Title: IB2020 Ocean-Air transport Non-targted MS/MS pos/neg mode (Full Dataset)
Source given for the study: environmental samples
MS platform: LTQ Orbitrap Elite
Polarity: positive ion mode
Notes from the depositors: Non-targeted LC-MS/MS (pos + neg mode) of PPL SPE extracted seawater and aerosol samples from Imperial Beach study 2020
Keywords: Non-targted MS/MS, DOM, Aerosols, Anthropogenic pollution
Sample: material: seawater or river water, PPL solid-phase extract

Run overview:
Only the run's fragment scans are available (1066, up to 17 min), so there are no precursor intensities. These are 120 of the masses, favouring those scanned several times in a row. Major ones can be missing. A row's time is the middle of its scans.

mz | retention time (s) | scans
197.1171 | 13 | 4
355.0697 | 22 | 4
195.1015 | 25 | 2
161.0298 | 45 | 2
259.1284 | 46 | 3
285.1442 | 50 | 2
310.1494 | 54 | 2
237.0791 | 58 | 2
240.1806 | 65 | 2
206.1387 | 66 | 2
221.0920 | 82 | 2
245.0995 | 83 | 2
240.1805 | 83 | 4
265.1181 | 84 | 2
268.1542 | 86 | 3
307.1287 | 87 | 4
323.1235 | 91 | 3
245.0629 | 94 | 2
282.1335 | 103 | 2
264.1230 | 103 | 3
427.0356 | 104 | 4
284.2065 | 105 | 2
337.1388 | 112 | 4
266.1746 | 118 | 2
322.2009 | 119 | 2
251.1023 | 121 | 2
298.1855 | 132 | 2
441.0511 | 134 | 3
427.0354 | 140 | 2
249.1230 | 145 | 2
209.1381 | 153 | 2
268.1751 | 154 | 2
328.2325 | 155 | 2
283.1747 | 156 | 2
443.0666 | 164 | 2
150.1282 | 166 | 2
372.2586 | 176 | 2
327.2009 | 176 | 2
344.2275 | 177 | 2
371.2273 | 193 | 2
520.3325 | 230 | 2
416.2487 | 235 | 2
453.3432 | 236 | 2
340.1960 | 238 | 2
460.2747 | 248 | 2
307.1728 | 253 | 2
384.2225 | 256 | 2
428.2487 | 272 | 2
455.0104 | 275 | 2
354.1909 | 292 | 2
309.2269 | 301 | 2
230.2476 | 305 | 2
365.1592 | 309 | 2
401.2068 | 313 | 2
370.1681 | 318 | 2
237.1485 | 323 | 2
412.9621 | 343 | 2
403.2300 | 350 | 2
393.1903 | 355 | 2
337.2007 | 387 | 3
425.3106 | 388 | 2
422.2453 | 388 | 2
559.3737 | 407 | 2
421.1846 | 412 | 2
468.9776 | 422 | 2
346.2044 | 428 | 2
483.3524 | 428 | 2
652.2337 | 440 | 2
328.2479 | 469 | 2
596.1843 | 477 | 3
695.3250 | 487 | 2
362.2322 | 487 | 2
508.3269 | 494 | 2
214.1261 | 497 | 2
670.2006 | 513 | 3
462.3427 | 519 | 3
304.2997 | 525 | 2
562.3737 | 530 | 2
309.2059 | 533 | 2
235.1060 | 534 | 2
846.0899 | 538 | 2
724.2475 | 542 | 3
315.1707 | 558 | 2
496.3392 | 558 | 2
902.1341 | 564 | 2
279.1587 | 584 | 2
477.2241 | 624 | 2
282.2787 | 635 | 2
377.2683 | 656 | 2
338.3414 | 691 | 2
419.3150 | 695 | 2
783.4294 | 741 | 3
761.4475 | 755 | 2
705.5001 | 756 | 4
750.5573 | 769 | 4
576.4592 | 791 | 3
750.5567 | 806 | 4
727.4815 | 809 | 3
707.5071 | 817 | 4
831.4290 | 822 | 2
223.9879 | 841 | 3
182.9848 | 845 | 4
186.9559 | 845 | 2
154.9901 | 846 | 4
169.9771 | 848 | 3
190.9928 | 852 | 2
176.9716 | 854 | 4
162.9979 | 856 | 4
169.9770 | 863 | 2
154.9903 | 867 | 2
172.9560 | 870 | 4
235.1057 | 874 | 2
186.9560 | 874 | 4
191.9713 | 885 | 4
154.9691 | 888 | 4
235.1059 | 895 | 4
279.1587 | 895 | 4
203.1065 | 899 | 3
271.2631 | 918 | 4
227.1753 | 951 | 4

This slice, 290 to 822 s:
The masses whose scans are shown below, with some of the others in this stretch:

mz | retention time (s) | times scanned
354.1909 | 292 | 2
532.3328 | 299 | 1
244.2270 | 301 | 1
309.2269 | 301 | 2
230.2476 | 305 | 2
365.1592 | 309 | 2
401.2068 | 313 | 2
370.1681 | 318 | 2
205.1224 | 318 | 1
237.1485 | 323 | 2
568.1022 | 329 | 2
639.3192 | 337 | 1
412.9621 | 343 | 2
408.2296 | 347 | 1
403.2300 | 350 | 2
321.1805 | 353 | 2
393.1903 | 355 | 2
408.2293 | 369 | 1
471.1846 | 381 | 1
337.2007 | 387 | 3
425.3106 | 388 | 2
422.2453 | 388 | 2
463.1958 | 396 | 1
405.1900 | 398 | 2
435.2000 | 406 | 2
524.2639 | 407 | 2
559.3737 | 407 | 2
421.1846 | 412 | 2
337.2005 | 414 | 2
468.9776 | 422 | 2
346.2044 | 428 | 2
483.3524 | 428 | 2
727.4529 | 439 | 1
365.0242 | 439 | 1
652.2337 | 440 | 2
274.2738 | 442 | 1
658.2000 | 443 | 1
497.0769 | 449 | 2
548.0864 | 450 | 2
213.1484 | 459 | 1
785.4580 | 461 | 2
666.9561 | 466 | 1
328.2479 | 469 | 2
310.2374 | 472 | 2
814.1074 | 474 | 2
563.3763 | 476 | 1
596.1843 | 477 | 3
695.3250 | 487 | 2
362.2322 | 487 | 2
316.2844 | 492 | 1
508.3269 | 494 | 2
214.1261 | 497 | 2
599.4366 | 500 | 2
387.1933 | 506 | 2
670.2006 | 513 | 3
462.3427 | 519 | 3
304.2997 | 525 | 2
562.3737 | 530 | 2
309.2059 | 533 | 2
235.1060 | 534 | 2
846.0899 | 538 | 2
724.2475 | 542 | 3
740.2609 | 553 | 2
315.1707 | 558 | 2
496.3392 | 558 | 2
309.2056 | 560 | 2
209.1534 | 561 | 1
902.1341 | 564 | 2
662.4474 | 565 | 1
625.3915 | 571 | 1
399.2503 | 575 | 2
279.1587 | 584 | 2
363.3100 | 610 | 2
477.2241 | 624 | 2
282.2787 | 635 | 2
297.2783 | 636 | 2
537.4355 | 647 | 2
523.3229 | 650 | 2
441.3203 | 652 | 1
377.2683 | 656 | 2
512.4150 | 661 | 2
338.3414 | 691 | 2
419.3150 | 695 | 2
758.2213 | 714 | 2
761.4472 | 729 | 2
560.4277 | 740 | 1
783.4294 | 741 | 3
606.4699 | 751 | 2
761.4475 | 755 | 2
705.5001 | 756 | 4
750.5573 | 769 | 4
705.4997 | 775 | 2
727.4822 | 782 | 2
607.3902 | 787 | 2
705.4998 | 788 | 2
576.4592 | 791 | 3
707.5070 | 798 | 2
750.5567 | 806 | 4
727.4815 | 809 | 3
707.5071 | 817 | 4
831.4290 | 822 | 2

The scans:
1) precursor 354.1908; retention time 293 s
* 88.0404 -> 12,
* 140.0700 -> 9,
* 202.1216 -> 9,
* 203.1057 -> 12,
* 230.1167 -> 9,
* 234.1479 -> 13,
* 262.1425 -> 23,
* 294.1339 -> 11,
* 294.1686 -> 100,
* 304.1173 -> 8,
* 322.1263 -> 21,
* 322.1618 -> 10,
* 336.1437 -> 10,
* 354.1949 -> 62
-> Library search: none. Formula candidates: C18H28NO6+, score 0.79. Under C18H28NO6+: peaks explained: 294.1686 C16H24NO4+, 262.1425 C15H20NO3+, 234.1479 C14H20NO2+, 203.1057 C13H15O2+, 202.1216 C13H16NO+, 140.0700 C7H10NO2+. Losses from the precursor: C2H4O2 to 294.1686.

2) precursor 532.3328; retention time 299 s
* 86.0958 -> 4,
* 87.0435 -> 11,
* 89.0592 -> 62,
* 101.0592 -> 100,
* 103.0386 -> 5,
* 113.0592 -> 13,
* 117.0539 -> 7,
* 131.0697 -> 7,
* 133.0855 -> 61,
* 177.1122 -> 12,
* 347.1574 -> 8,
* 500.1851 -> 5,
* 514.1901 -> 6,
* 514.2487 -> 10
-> [M+NH4]+ of C23H46O12; best candidate, uncertain: CCOC(=O)CCOCCOCCOCCOCCOCCOCCOCCOCCOCCO. Estimated probability 0.62.
Assigned peaks:
177.1122 C8H17O4+
133.0855 C6H13O3+
131.0697 C6H11O3+
117.0539 C5H9O3+
113.0592 C6H9O2+
103.0386 C4H7O3+
101.0592 C5H9O2+
89.0592 C4H9O2+
87.0435 C4H7O2+
Structure candidates for C23H46O12 [M+NH4]+, most likely first:
CCOC(=O)CCOCCOCCOCCOCCOCCOCCOCCOCCOCCO, p=0.62
OCCOCCOCCOCCOCCOCCOCCOCCOCCOCCOCC1CO1, p=0.03
none of these, p=0.35

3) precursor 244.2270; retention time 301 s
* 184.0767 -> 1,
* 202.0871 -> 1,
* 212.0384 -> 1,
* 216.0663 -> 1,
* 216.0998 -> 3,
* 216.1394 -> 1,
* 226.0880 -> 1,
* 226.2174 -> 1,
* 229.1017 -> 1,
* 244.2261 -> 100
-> Composition C14H30NO2+; not identified further. A better scan would help confirm this.

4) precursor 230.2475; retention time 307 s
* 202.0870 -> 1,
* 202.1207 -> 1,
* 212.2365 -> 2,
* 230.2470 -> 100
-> C14H32NO+; most likely C14H31NO as [M+H]+. No structure assigned. Estimated probability 0.88.
Assigned peaks:
230.2470 C14H32NO+ (precursor)
212.2365 C14H30N+ (loss of H2O)
Structure candidates for C14H31NO [M+H]+, most likely first:
14-aminotetradecan-1-ol, NCCCCCCCCCCCCCCO, p=0.14
12-(dimethylamino)dodecan-6-ol, CCCCCC(O)CCCCCCN(C)C, p=0.08
none of these, p=0.78

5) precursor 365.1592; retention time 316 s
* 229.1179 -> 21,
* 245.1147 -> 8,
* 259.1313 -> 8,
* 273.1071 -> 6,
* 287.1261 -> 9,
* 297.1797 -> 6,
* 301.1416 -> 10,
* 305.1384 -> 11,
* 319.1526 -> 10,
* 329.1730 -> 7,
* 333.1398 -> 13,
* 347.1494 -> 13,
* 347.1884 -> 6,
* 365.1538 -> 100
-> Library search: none. No formula scored well. Losses from the precursor: CH2O2 to 319.1526, CH2O2 + H2O to 301.1416.

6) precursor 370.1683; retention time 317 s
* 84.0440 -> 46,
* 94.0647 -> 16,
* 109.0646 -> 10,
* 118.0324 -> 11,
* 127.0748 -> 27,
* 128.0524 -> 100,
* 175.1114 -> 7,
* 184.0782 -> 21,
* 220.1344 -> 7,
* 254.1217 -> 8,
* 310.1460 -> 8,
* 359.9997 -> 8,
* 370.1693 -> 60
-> C18H28NO5S+; most likely C18H27NO5S as [M+H]+. No structure assigned. Estimated probability 0.82.
Assigned peaks:
370.1693 C18H28NO5S+ (precursor)
310.1460 C16H24NO3S+ (loss of C2H4O2)
184.0782 C9H14NOS+
175.1114 C12H15O+
128.0524 C6H10NS+
127.0748 C7H11O2+
118.0324 C4H8NOS+
109.0646 C7H9O+
94.0647 C6H8N+
84.0440 C4H6NO+

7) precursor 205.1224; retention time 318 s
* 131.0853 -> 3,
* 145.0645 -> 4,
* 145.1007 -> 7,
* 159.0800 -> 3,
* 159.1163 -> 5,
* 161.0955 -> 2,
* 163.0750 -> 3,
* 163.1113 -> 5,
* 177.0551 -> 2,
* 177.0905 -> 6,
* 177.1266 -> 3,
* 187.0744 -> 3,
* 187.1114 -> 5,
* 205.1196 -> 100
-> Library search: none. Formula candidates: C13H17O2+, score 0.94. Under C13H17O2+: fragments: 187.1114 C13H15O+, 177.1266 C12H17O+, 177.0905 C11H13O2+, 163.1113 C11H15O+, 163.0750 C10H11O2+, 161.0955 C11H13O+, 159.1163 C12H15+, 159.0800 C11H11O+, 145.1007 C11H13+, 145.0645 C10H9O+, 131.0853 C10H11+. Losses from the precursor: H2O to 187.1114, C2H4 to 177.0905, CH2O2 to 159.1163, C2H4O2 to 145.1007.

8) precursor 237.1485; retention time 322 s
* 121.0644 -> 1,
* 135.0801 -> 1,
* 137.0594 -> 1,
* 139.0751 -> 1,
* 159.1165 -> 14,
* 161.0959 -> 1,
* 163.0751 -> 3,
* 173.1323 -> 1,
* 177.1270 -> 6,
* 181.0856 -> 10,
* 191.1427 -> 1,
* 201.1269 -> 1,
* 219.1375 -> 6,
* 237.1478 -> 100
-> C14H21O3+; most likely C14H20O3 as [M+H]+. No structure assigned. Estimated probability 0.87.
Assigned peaks:
237.1478 C14H21O3+ (precursor)
219.1375 C14H19O2+ (loss of H2O)
201.1269 C14H17O+ (loss of 2 H2O)
191.1427 C13H19O+ (loss of CH2O2)
181.0856 C10H13O3+ (loss of C4H8)
177.1270 C12H17O+ (loss of C2H4O2)
173.1323 C13H17+ (loss of CH2O2 + H2O)
163.0751 C10H11O2+ (loss of C4H10O)
161.0959 C11H13O+ (loss of C3H8O2)
159.1165 C12H15+ (loss of C2H6O3)
139.0751 C8H11O2+ (loss of C6H10O)
137.0594 C8H9O2+
135.0801 C9H11O+
121.0644 C8H9O+

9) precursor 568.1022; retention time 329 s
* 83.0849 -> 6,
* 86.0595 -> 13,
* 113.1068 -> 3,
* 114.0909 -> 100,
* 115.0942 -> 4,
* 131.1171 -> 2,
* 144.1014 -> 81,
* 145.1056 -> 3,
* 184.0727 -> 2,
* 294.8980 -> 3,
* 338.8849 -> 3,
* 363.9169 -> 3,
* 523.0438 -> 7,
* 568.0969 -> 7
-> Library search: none. No formula scored well. Small ions: 144.1014 C7H14NO2+, 114.0909 C6H12NO+, 86.0595 C4H8NO+, 83.0849 C6H11+.

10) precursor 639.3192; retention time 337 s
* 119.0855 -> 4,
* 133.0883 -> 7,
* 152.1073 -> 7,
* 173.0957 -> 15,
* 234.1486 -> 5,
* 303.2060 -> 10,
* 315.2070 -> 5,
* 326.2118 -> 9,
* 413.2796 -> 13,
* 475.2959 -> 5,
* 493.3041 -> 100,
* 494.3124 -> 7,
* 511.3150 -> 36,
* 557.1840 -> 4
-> Composition C27H52NaO15+; not identified further. This ion alone may not settle the call.

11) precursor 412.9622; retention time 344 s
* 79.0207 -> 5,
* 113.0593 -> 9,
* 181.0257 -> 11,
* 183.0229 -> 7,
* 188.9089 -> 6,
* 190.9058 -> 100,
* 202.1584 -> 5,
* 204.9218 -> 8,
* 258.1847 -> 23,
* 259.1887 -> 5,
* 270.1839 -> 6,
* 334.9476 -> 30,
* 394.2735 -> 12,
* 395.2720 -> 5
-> Reads as inorganic or metal-containing ion. A better scan would help confirm this. Estimated probability 0.78.

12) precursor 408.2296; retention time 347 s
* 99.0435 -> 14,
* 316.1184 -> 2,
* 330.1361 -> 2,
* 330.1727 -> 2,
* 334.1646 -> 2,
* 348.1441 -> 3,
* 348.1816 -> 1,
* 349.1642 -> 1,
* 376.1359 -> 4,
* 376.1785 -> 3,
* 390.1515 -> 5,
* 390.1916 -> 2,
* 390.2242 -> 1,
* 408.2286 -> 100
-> Tentative composition C23H35ClNO3+. This ion alone may not settle the call. Estimated probability 0.65.
Assigned peaks:
408.2286 C23H35ClNO3+ (precursor)
376.1785 C22H29ClO3+•
330.1727 C21H27ClO+•
330.1361 C20H23ClO2+•
99.0435 C5H7O2+

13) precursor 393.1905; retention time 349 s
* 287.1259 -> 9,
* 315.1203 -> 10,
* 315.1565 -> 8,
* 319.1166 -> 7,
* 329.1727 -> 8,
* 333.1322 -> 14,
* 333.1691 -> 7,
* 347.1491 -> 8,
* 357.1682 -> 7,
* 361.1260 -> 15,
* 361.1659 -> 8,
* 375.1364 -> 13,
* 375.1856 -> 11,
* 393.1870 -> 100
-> Tentative composition C21H29O7+.

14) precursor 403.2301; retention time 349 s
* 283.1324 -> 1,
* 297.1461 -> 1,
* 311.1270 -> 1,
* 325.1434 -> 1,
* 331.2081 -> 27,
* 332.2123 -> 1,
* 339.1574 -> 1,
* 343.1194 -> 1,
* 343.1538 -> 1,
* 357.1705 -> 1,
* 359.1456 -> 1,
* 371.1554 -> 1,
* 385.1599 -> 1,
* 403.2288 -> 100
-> Composition C18H36NaO8+; not identified further. A better scan would help confirm this. Estimated probability 0.90.
Assigned peaks:
403.2288 C18H36NaO8+ (precursor)
331.2081 C15H32NaO6+ (loss of C3H4O2)

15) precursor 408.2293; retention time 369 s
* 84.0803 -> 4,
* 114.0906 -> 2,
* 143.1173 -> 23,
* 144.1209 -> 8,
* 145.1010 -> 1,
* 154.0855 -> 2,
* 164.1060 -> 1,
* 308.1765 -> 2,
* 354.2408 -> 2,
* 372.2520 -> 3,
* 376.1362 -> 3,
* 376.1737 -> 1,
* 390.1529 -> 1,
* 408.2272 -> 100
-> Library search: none. No formula scored well. Losses from the precursor: HCl to 372.2520. Small ions: 164.1060 C10H14NO+, 154.0855 C8H12NO2+, 143.1173 C7H15N2O+, 114.0906 C6H12NO+, 84.0803 C5H10N+. Often a marker: 84.0803 (lysine or pipecolate immonium); isomers are possible.

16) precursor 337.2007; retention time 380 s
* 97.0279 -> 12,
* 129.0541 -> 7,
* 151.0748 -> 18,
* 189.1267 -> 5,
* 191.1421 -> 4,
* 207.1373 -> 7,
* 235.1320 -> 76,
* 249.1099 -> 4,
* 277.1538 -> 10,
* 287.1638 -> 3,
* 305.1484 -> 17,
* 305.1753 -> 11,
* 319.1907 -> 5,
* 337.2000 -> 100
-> C19H29O5+; most likely C19H28O5 as [M+H]+. No structure assigned. Estimated probability 0.75.
Assigned peaks:
337.2000 C19H29O5+ (precursor)
235.1320 C14H19O3+
207.1373 C13H19O2+
191.1421 C13H19O+
189.1267 C13H17O+
151.0748 C9H11O2+
129.0541 C6H9O3+
97.0279 C5H5O2+

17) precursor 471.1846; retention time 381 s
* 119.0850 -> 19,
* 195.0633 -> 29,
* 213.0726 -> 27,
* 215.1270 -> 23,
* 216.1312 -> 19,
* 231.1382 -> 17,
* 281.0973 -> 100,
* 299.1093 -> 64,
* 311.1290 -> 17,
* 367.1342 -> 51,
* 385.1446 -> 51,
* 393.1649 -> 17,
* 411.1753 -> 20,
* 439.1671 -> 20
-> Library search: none. No formula scored well. Small ions: 119.0850 C9H11+.

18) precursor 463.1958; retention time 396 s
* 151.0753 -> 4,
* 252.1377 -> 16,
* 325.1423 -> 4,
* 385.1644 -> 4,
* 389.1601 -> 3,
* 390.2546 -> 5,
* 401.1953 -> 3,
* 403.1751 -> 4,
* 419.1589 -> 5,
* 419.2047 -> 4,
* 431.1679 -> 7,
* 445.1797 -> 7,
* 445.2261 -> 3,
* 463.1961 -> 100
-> C24H31O9+; most likely C24H30O9 as [M+H]+. No structure assigned.

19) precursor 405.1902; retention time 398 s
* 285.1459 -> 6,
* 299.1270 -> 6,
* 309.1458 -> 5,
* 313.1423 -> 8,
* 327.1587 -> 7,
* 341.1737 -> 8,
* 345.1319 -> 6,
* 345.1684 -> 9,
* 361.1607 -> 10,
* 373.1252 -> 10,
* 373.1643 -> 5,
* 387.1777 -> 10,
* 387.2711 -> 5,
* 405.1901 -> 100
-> C22H29O7+; most likely C22H28O7 as [M+H]+. No structure assigned.

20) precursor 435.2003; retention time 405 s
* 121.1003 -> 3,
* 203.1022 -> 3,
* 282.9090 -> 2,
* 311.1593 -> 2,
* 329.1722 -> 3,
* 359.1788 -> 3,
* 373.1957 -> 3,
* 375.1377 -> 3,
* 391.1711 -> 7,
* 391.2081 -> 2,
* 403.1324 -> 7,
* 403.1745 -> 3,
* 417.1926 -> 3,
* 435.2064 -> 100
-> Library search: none. No formula scored well. Losses from the precursor: CO2 to 391.2081. Small ions: 121.1003 C9H13+.

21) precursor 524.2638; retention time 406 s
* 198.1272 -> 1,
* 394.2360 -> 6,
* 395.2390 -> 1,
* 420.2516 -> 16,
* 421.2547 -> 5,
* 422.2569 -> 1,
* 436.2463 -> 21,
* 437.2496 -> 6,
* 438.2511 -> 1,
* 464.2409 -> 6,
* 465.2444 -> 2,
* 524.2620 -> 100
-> Tentative composition C30H38NO7+. Estimated probability 0.69.
Assigned peaks:
524.2620 C30H38NO7+ (precursor)
464.2409 C28H34NO5+ (loss of C2H4O2)
436.2463 C27H34NO4+ (loss of C3H4O3)
420.2516 C27H34NO3+
394.2360 C25H32NO3+

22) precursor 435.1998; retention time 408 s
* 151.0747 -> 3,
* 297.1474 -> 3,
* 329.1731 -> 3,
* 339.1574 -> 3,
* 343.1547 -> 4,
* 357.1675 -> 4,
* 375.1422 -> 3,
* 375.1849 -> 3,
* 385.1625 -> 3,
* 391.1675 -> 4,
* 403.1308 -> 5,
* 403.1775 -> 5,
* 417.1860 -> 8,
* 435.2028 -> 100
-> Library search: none. No formula scored well. Small ions: 151.0747 C9H11O2+.

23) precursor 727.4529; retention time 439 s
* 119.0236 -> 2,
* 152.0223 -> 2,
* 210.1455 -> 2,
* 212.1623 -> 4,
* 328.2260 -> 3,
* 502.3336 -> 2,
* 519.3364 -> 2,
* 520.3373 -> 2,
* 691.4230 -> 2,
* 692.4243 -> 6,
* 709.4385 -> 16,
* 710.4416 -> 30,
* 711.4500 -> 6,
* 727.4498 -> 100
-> Tentative composition C41H63N2O9+. A better scan would help confirm this.

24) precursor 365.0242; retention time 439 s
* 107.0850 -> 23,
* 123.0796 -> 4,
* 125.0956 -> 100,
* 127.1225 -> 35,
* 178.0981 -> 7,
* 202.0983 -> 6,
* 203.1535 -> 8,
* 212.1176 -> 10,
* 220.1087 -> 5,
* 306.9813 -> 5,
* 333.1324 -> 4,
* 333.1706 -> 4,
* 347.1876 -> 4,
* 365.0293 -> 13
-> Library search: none. No formula scored well. Small ions: 127.1225 C7H15N2+, 125.0956 C8H13O+, 107.0850 C8H11+.

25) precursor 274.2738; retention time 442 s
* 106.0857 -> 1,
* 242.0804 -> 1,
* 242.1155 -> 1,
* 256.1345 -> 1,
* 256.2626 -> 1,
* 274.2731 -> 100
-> Composition C16H36NO2+; not identified further.

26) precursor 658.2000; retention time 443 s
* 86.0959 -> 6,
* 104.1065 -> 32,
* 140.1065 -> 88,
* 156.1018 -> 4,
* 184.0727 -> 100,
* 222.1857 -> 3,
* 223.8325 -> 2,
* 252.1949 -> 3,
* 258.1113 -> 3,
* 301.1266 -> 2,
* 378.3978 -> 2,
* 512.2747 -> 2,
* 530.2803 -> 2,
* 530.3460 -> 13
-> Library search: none. No formula scored well. Small ions: 140.1065 C8H14NO+, 104.1065 C5H14NO+, 86.0959 C5H12N+. Often a marker: 104.1065 (choline); isomers are possible.

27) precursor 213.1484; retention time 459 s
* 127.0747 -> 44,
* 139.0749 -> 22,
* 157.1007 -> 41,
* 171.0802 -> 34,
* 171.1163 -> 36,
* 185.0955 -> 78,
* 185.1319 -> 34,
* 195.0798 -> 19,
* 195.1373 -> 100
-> Composition C12H21O3+; not identified further. A better scan would help confirm this.

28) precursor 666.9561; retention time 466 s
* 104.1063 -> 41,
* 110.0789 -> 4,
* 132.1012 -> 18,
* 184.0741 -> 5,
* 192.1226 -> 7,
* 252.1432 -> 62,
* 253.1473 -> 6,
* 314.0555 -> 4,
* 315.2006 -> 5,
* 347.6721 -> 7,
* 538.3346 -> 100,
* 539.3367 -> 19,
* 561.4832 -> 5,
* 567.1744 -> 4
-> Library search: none. No formula scored well. Small ions: 132.1012 C6H14NO2+, 104.1063 C5H14NO+. Often a marker: 104.1063 (choline); isomers are possible.

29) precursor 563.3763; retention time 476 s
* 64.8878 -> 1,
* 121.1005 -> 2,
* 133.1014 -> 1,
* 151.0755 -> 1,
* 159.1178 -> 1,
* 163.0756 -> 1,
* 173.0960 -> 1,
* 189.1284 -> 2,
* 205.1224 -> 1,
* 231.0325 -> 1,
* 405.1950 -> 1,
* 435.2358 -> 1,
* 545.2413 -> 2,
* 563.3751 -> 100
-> Composition C27H56NaO10+; not identified further. This ion alone may not settle the call.

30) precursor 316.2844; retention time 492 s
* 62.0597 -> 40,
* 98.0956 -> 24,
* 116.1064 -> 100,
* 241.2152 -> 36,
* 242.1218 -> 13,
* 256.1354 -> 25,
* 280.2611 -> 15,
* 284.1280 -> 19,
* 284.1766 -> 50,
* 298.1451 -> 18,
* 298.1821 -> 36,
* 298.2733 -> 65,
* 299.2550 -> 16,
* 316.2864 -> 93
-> C18H38NO3+; most likely C18H37NO3 as [M+H]+. No structure assigned. A better scan would help confirm this. Estimated probability 0.70.
Assigned peaks:
316.2864 C18H38NO3+ (precursor)
298.2733 C18H36NO2+ (loss of H2O)
280.2611 C18H34NO+ (loss of 2 H2O)
241.2152 C15H29O2+ (loss of C3H9NO)
116.1064 C6H14NO+
98.0956 C6H12N+
62.0597 C2H8NO+

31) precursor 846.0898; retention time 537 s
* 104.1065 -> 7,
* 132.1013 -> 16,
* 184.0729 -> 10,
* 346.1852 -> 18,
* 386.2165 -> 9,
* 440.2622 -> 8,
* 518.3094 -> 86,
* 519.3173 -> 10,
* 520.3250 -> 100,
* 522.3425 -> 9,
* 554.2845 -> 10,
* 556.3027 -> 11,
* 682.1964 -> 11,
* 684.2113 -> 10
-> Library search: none. No formula scored well. Small ions: 132.1013 C6H14NO2+, 104.1065 C5H14NO+.

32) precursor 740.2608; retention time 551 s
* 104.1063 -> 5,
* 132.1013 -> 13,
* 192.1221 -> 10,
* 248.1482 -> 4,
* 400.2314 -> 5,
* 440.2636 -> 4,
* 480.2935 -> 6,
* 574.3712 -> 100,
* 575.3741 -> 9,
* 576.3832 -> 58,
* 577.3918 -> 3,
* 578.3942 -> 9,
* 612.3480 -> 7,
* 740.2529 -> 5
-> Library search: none. No formula scored well. Small ions: 132.1013 C6H14NO2+, 104.1063 C5H14NO+.

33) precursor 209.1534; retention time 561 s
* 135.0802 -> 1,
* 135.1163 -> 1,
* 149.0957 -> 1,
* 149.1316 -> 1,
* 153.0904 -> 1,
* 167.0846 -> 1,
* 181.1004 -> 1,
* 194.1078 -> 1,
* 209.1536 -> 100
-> C13H21O2+; most likely C13H20O2 as [M+H]+. No structure assigned. Estimated probability 0.79.
Assigned peaks:
209.1536 C13H21O2+ (precursor)
153.0904 C9H13O2+ (loss of C4H8)
149.1316 C11H17+ (loss of C2H4O2)
149.0957 C10H13O+ (loss of C3H8O)
135.1163 C10H15+ (loss of C3H6O2)
135.0802 C9H11O+ (loss of C4H10O)

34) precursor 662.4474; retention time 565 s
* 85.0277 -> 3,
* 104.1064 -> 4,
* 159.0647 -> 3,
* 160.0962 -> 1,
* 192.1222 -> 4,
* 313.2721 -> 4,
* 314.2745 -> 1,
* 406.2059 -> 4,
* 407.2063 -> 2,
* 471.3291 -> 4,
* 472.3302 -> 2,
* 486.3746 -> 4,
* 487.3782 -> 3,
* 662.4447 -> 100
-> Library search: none. No formula scored well. Small ions: 160.0962 C7H14NO3+, 159.0647 C7H11O4+, 104.1064 C5H14NO+, 85.0277 C4H5O2+. Often a marker: 104.1064 (choline); isomers are possible.

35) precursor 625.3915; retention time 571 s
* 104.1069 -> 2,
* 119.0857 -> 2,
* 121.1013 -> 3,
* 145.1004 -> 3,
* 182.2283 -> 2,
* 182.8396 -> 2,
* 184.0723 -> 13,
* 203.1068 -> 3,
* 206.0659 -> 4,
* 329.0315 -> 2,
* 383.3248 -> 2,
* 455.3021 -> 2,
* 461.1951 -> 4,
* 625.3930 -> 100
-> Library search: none. No formula scored well. Small ions: 145.1004 C11H13+, 104.1069 C5H14NO+. Often a marker: 104.1069 (choline); isomers are possible.

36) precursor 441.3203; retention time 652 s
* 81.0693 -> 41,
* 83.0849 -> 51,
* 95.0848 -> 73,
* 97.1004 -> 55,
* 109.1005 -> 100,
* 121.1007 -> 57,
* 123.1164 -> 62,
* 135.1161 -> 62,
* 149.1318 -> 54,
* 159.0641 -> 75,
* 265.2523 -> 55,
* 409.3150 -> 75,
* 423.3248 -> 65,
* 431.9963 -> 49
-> Tentative composition C25H45O6+. Estimated probability 0.76.
Assigned peaks:
159.0641 C7H11O4+
149.1318 C11H17+
135.1161 C10H15+
123.1164 C9H15+
121.1007 C9H13+
109.1005 C8H13+
97.1004 C7H13+
95.0848 C7H11+
83.0849 C6H11+
81.0693 C6H9+

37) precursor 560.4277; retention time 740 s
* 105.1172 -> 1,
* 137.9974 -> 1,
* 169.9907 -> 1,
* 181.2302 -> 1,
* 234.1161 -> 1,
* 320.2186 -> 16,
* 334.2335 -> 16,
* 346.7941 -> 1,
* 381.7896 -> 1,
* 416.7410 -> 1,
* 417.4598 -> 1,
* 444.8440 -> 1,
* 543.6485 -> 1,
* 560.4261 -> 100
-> C32H59NNaO5+; most likely C32H59NO5 as [M+Na]+. No structure assigned. A better scan would help confirm this. Estimated probability 0.89.
Assigned peaks:
560.4261 C32H59NNaO5+ (precursor)
334.2335 C18H33NNaO3+
320.2186 C17H31NNaO3+
Structure candidates for C32H59NO5 [M+Na]+, most likely first:
2-[8-[(Z)-tetradec-9-enoyl]oxyhexadecanoylamino]acetic acid, CCCCC=CCCCCCCCC(=O)OC(CCCCCCCC)CCCCCCC(=O)NCC(=O)O, p=0.20
CC(C)CCCCCCC=CCCC(=O)OC(CCCCCCCCCCC(C)C)CC(=O)NCC(=O)O (in silico), p=0.04
none of these, p=0.76

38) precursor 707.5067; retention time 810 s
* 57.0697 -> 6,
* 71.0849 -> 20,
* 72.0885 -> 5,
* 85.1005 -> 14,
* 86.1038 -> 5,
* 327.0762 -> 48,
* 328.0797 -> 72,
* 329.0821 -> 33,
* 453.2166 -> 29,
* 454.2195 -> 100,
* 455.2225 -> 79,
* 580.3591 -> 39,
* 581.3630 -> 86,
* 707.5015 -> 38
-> Tentative composition C45H70O4P+. What was isolated is the M+2 isotope of that ion.

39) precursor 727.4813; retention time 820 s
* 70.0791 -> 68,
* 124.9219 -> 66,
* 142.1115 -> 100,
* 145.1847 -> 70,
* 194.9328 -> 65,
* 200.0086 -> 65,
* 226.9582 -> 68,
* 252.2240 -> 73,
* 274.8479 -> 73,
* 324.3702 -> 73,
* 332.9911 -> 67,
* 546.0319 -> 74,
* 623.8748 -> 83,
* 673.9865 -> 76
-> Tentative composition C45H69NaO4P+. This ion alone may not settle the call. Much of the strong signal is not assigned to this ion.

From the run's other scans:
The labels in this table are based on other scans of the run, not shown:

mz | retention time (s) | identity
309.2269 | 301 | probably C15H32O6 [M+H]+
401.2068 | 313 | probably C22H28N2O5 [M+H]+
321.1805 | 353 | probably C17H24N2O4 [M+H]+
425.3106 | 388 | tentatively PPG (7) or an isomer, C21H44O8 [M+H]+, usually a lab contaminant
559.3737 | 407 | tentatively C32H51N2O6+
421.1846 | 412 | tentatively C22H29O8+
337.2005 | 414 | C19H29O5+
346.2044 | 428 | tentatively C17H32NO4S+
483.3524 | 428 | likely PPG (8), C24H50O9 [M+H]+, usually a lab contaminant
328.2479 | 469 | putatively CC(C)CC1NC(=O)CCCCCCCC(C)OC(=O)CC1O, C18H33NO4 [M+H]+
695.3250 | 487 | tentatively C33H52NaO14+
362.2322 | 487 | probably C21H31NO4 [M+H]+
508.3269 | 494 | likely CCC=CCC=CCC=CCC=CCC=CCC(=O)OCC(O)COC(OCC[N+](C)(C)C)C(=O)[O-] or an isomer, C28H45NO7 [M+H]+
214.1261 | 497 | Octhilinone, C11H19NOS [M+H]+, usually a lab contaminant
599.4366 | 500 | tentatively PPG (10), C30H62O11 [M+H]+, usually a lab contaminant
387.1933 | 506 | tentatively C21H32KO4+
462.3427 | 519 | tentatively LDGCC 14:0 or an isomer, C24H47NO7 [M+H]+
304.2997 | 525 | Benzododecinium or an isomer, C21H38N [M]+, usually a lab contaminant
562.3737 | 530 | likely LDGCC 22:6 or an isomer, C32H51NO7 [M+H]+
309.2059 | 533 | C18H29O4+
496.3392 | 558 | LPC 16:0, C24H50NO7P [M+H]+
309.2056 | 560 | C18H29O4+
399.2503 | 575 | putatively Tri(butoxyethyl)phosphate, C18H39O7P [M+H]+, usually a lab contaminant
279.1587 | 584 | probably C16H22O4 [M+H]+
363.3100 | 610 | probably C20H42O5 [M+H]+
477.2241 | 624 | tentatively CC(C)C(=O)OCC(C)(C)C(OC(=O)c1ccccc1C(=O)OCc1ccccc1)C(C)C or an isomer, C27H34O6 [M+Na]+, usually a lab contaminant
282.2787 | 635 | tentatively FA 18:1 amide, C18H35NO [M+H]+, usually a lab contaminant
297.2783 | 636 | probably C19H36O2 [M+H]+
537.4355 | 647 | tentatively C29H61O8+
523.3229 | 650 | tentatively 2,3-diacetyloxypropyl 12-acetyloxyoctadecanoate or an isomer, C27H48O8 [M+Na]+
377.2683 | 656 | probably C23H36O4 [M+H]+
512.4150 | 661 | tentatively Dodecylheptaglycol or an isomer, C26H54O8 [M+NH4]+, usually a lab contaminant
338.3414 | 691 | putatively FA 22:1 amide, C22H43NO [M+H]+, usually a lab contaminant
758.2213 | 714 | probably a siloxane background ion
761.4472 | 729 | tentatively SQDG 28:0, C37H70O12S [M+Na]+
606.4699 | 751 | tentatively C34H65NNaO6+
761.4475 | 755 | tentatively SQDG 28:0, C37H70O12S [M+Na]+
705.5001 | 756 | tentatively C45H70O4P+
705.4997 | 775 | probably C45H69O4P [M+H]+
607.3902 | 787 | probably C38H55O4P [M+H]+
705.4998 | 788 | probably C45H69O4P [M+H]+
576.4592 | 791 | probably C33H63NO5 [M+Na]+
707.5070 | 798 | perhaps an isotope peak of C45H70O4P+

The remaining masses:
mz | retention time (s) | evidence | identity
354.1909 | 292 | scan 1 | unlabelled
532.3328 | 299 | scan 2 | tentatively CCOC(=O)CCOCCOCCOCCOCCOCCOCCOCCOCCOCCO, C23H46O12 [M+NH4]+, usually a lab contaminant
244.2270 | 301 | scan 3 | probably C14H30NO2+
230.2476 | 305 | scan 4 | probably C14H31NO [M+H]+
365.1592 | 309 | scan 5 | unlabelled
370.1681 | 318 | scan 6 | probably C18H27NO5S [M+H]+
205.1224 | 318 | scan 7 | unlabelled
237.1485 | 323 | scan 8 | probably C14H20O3 [M+H]+
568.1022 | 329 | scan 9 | unlabelled
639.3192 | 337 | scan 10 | probably C27H52NaO15+
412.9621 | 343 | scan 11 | probably an inorganic or metal-containing ion
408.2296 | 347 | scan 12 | tentatively C23H35ClNO3+
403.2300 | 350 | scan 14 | probably C18H36NaO8+
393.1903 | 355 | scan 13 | tentatively C21H29O7+
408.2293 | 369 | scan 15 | unlabelled
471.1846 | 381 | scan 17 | unlabelled
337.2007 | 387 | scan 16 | probably C19H28O5 [M+H]+
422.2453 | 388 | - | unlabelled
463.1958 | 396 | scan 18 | probably C24H30O9 [M+H]+
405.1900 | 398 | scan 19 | probably C22H28O7 [M+H]+
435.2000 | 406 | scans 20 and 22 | unlabelled
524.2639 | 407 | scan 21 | tentatively C30H38NO7+
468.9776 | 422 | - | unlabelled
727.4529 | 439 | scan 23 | tentatively C41H63N2O9+
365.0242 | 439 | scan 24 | unlabelled
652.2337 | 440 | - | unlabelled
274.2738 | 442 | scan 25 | probably C16H36NO2+
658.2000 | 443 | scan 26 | unlabelled
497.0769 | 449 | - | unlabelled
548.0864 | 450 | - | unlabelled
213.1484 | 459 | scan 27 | probably C12H21O3+
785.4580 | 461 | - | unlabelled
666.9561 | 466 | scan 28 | unlabelled
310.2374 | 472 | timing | probably [M+H-H2O]+ of the molecule that gives 328.2479 (putatively CC(C)CC1NC(=O)CCCCCCCC(C)OC(=O)CC1O)
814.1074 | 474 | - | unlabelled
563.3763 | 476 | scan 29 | probably C27H56NaO10+
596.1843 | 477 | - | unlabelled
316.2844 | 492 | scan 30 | probably C18H37NO3 [M+H]+
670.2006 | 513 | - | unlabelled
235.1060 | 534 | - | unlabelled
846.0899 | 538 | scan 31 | unlabelled
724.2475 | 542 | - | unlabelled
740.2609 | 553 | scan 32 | unlabelled
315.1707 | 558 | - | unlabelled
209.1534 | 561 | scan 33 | probably C13H20O2 [M+H]+
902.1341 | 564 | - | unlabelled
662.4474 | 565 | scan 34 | unlabelled
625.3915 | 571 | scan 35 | unlabelled
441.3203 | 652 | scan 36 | tentatively C25H45O6+
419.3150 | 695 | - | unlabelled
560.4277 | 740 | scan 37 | probably C32H59NO5 [M+Na]+
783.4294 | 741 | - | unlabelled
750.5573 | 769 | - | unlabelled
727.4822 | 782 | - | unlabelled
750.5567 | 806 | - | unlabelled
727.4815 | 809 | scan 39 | tentatively C45H69NaO4P+ (the spectrum may be mixed)
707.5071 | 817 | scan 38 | perhaps an isotope peak of C45H70O4P+
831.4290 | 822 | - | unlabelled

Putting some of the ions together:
- At 469 s, 2 masses probably come from one molecule, putatively CC(C)CC1NC(=O)CCCCCCCC(C)OC(=O)CC1O (C18H33NO4): 328.2479 [M+H]+ and 310.2374 [M+H-H2O]+.